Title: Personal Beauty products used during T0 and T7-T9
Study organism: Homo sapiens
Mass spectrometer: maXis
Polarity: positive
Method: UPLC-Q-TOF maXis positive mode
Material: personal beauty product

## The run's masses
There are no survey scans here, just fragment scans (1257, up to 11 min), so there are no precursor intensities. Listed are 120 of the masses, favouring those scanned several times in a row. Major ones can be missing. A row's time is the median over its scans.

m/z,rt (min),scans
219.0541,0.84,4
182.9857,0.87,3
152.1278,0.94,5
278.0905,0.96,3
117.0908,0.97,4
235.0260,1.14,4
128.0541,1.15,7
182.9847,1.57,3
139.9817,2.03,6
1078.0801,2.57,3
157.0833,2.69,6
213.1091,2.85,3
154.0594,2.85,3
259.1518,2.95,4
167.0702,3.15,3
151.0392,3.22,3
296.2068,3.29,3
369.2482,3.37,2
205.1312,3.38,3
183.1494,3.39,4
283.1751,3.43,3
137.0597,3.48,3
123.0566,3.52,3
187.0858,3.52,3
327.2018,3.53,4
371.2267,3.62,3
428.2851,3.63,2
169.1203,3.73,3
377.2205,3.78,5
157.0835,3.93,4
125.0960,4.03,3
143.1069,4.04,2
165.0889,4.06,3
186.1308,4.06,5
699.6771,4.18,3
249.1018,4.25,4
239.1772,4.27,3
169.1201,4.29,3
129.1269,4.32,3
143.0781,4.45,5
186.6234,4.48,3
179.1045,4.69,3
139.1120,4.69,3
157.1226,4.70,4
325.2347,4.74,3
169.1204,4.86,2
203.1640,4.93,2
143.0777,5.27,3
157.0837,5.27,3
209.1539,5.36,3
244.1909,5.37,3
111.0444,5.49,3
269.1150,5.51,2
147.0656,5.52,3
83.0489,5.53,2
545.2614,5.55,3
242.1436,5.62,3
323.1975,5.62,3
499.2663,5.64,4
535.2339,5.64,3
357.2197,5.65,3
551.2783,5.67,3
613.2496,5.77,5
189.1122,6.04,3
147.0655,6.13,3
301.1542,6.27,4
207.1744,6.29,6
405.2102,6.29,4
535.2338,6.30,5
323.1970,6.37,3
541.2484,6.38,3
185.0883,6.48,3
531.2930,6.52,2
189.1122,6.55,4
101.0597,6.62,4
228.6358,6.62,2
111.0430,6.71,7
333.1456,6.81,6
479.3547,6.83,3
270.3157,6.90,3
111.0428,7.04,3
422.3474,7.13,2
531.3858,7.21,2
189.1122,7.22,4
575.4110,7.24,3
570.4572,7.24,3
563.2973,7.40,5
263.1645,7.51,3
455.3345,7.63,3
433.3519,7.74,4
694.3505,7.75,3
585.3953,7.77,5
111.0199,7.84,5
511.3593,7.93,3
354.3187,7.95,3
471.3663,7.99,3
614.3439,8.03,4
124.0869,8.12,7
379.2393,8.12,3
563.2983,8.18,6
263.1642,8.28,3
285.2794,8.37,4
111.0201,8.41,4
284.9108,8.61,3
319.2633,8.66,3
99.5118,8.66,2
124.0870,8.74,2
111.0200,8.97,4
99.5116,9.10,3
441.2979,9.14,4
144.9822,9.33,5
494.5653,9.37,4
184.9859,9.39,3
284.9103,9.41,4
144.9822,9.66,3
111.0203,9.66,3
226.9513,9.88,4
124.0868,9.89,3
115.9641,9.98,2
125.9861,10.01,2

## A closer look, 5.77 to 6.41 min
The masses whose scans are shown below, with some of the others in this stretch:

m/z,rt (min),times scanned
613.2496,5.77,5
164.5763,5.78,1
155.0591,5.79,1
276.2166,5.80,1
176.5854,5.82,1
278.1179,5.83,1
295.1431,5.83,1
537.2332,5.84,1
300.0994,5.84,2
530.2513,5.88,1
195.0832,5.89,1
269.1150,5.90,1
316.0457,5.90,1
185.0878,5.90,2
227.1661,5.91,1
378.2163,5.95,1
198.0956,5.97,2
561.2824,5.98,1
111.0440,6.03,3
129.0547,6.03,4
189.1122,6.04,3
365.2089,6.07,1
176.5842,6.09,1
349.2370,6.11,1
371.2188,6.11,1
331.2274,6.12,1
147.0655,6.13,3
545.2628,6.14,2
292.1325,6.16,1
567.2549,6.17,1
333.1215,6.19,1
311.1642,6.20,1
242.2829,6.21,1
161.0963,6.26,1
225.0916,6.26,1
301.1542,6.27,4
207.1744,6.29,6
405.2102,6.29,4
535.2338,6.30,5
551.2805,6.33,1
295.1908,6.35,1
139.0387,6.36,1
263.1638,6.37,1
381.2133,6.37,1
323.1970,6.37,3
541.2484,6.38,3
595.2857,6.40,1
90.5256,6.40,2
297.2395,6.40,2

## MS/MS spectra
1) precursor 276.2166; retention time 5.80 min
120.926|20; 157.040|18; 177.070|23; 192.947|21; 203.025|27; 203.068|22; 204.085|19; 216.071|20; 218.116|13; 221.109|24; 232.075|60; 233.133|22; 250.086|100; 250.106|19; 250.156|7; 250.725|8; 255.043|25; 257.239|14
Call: Best ion formula, uncertain: C14H30NO4+. This ion alone may not settle the call. Much of the strong signal is not assigned to this ion.

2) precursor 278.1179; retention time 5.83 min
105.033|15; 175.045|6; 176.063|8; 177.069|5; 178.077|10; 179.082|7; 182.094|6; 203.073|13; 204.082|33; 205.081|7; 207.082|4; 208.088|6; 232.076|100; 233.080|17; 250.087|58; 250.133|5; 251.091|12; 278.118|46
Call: C18H15NO2, [M+H]+: Ethyl 2-cyano-3,3-diphenylacrylate or an isomer (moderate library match). CCOC(=O)C(C#N)=C(c1ccccc1)c1ccccc1

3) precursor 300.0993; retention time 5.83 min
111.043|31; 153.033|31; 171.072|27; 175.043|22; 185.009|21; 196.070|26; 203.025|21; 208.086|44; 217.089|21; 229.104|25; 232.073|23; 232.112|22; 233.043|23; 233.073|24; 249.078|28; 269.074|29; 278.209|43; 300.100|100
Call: Appears at about the same time as scan 2, and together they fit one molecule, C18H15NO2, as [M+H]+ there and [M+Na]+ here. That would make the ion C18H15NNaO2+.

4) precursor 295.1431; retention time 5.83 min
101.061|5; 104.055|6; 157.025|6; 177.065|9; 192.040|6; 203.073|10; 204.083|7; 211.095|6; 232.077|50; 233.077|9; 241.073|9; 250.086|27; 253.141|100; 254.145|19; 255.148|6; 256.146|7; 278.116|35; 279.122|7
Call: Elutes with scan 2, and the two masses fit one molecule, C18H15NO2, as [M+H]+ there and [M+NH4]+ here. That would make the ion C18H19N2O2+.

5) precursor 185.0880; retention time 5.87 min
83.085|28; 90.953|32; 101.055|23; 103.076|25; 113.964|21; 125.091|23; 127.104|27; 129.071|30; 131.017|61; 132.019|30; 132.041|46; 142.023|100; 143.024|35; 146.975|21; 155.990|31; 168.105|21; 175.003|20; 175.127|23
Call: No confident match or formula.

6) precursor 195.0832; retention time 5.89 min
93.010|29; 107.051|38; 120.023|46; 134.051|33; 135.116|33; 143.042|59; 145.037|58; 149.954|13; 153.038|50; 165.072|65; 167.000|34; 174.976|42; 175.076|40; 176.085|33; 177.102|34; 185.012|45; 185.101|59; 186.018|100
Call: Precursor loses HF to 175.076, CH2O to 165.072.

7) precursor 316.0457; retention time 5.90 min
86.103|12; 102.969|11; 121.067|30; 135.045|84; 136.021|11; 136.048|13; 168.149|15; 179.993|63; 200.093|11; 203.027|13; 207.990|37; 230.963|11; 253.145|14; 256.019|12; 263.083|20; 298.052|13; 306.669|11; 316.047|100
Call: Best ion formula, uncertain: C16H14NO2S2+.

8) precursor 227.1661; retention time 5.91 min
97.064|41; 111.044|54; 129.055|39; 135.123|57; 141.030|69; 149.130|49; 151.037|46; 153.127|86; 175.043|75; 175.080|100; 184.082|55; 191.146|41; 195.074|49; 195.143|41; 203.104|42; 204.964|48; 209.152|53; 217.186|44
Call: Precursor loses 2 H2O to 191.146. Ion formula C13H23O3+; adduct and structure open. This scan alone may not settle the call. Much of the strong signal is not assigned to this ion.

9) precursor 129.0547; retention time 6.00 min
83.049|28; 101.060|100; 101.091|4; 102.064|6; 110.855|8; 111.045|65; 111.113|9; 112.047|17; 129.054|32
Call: Ion formula C6H9O3+; adduct and structure open.

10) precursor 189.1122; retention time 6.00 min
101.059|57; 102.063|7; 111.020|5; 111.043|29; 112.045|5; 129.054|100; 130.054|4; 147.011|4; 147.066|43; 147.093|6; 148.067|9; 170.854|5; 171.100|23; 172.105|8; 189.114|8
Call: Ion C9H17O4+, likely [M+H]+ of C9H16O4; structure open. Class: Fatty Acyls.
Possible structures for C9H16O4 [M+H]+ (probability): 6-oxo-6-propoxyhexanoic acid, CCCOC(=O)CCCCC(=O)O: 0.23 | propyl 2,3-dihydroxy-4-methylpent-3-enoate, CCCOC(=O)C(O)C(O)=C(C)C: 0.06 | not listed: 0.71

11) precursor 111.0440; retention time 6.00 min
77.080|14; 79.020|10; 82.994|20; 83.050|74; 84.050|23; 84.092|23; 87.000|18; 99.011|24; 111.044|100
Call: Ion C6H7O2+, likely [M+H]+ of C6H6O2; structure open.

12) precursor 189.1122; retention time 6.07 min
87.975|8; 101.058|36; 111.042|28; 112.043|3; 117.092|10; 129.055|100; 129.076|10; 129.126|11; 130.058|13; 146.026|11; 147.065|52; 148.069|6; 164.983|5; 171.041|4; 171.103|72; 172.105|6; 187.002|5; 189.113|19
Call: Ion C9H17O4+, likely [M+H]+ of C9H16O4; structure open.
Possible structures for C9H16O4 [M+H]+ (probability): 6-oxo-6-propoxyhexanoic acid, CCCOC(=O)CCCCC(=O)O: 0.11 | not listed: 0.89

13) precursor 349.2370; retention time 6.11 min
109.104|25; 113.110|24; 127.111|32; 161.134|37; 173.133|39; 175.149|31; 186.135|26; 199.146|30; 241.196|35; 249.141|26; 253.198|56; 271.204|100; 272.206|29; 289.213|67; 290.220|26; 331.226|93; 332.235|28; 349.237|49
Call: Precursor loses H2O to 331.226. Ion formula C21H33O4+; adduct and structure open. Much of the strong signal is not assigned to this ion.

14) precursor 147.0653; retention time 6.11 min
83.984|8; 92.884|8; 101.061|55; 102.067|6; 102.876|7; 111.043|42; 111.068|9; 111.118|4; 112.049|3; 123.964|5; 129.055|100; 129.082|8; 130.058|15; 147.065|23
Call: Ion formula C6H11O4+; adduct and structure open.

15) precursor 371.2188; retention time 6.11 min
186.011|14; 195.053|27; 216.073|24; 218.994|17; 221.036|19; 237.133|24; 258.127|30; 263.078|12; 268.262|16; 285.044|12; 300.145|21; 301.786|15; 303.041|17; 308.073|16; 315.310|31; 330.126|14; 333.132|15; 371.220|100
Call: Ion formula C21H32NaO4+; adduct and structure open. This ion alone may not settle the call. Much of the strong signal is not assigned to this ion.

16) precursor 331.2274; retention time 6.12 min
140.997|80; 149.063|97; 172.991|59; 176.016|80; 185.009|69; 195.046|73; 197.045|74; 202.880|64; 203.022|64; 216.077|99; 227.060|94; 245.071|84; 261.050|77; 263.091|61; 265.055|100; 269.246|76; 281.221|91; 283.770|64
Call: Ion formula C21H31O3+; adduct and structure open. This ion alone may not settle the call. Much of the strong signal is not assigned to this ion.

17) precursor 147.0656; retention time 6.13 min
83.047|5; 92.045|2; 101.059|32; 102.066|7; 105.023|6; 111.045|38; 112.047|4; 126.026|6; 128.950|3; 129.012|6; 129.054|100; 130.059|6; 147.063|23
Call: Ion formula C6H11O4+; adduct and structure open.

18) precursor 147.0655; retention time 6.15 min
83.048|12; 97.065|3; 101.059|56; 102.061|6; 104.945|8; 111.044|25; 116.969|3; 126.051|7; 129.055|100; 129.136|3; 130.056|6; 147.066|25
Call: Ion formula C6H11O4+; adduct and structure open.

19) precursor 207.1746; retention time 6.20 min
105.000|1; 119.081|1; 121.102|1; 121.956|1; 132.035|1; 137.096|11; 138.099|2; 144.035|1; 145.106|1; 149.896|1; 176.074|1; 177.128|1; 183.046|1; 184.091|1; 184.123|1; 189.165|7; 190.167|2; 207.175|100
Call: Precursor loses H2O to 189.165. [M+H]+ of C14H22O; best candidate, uncertain: Cashmeran, CC1C(C)(C)C2=C(C(=O)CCC2)C1(C)C.
Possible structures for C14H22O [M+H]+ (probability): Cashmeran, CC1C(C)(C)C2=C(C(=O)CCC2)C1(C)C: 0.52 | not listed: 0.48

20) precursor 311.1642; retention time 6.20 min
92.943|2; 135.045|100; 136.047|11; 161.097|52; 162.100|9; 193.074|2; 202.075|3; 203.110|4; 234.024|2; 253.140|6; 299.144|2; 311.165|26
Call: [M+H]+ of C20H22O3: Avobenzone, COc1ccc(C(=O)CC(=O)c2ccc(C(C)(C)C)cc2)cc1, or an isomer much like it.
Possible structures for C20H22O3 [M+H]+ (probability): Avobenzone, COc1ccc(C(=O)CC(=O)c2ccc(C(C)(C)C)cc2)cc1: 0.47 | not listed: 0.53

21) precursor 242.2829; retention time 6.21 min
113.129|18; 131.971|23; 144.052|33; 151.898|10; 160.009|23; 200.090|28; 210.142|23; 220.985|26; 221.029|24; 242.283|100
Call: Ion formula C16H36N+; adduct and structure open. This scan alone may not settle the call. Much of the strong signal is not assigned to this ion.

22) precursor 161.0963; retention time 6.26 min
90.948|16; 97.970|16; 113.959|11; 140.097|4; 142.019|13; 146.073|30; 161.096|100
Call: Best ion formula, uncertain: C11H13O+.

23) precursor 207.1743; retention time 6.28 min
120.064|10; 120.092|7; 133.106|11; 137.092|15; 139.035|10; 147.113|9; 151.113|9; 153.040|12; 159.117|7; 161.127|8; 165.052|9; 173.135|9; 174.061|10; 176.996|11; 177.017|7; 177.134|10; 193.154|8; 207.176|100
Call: Best ion formula, uncertain: C14H23O+.

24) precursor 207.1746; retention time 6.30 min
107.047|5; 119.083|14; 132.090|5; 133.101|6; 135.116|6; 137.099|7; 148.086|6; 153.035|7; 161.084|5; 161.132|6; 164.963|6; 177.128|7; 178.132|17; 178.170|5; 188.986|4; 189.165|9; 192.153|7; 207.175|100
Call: Precursor loses H2O to 189.165, C2H6O to 161.132. Ion C14H23O+, likely [M+H]+ of C14H22O; structure open.

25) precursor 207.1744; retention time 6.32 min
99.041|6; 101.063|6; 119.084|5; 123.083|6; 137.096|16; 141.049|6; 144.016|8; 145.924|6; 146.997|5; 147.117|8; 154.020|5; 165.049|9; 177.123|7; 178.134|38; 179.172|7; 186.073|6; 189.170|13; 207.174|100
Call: Best ion formula, uncertain: C14H23O+.

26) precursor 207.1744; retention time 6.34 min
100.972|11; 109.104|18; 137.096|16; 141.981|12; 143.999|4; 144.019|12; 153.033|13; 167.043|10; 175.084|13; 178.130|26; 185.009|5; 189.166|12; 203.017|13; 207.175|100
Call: Best ion formula, uncertain: C14H23O+. Much of the strong signal is not assigned to this ion.

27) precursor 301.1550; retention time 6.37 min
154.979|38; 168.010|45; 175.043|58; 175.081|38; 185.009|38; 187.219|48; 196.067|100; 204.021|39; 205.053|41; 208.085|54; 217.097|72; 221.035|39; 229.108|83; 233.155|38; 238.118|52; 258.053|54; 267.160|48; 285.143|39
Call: Best ion formula, uncertain: C17H21N2O3+. Much of the strong signal is not assigned to this ion.

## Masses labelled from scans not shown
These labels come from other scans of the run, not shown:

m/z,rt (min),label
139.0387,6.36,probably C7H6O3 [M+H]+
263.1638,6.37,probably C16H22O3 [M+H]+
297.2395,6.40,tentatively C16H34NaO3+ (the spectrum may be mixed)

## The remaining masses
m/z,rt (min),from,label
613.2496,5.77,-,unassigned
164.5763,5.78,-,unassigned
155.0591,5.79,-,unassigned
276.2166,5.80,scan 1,tentatively C14H30NO4+ (the spectrum may be mixed)
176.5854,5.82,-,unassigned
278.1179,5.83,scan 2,"tentatively Ethyl 2-cyano-3,3-diphenylacrylate or an isomer, C18H15NO2 [M+H]+"
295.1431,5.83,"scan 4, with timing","probably [M+NH4]+ of the molecule that gives 278.1179 (tentatively Ethyl 2-cyano-3,3-diphenylacrylate or an isomer)"
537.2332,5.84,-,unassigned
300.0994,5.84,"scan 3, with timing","probably [M+Na]+ of the molecule that gives 278.1179 (tentatively Ethyl 2-cyano-3,3-diphenylacrylate or an isomer)"
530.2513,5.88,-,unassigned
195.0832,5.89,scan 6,unassigned
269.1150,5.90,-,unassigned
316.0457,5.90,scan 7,tentatively C16H14NO2S2+
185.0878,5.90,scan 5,unassigned
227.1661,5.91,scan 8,probably C13H23O3+ (the spectrum may be mixed)
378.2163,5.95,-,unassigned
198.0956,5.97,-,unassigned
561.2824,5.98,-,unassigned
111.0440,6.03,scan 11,probably C6H6O2 [M+H]+
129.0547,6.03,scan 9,C6H9O3+
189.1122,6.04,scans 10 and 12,probably C9H16O4 [M+H]+
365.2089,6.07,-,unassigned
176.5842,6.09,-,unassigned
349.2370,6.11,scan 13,probably C21H33O4+ (the spectrum may be mixed)
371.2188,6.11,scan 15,probably C21H32NaO4+ (the spectrum may be mixed)
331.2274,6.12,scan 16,probably C21H31O3+ (the spectrum may be mixed)
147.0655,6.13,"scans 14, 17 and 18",C6H11O4+
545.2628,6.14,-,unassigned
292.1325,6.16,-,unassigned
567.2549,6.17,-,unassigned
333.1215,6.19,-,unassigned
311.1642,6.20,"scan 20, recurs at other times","Avobenzone or an isomer, C20H22O3 [M+H]+ (perhaps background, or a peak's tail)"
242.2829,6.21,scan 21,probably C16H36N+ (the spectrum may be mixed)
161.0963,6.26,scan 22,tentatively C11H13O+
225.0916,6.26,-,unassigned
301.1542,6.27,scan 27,tentatively C17H21N2O3+ (the spectrum may be mixed)
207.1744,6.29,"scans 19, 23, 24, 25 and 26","tentatively Cashmeran, C14H22O [M+H]+"
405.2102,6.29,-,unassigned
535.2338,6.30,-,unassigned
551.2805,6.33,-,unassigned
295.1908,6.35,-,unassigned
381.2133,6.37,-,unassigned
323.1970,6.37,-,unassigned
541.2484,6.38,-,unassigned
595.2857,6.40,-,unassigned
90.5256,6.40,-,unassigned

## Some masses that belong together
- At 5.83 min, 3 masses probably come from one molecule, tentatively Ethyl 2-cyano-3,3-diphenylacrylate or an isomer (C18H15NO2): 278.1179 [M+H]+, 300.0994 [M+Na]+ and 295.1431 [M+NH4]+.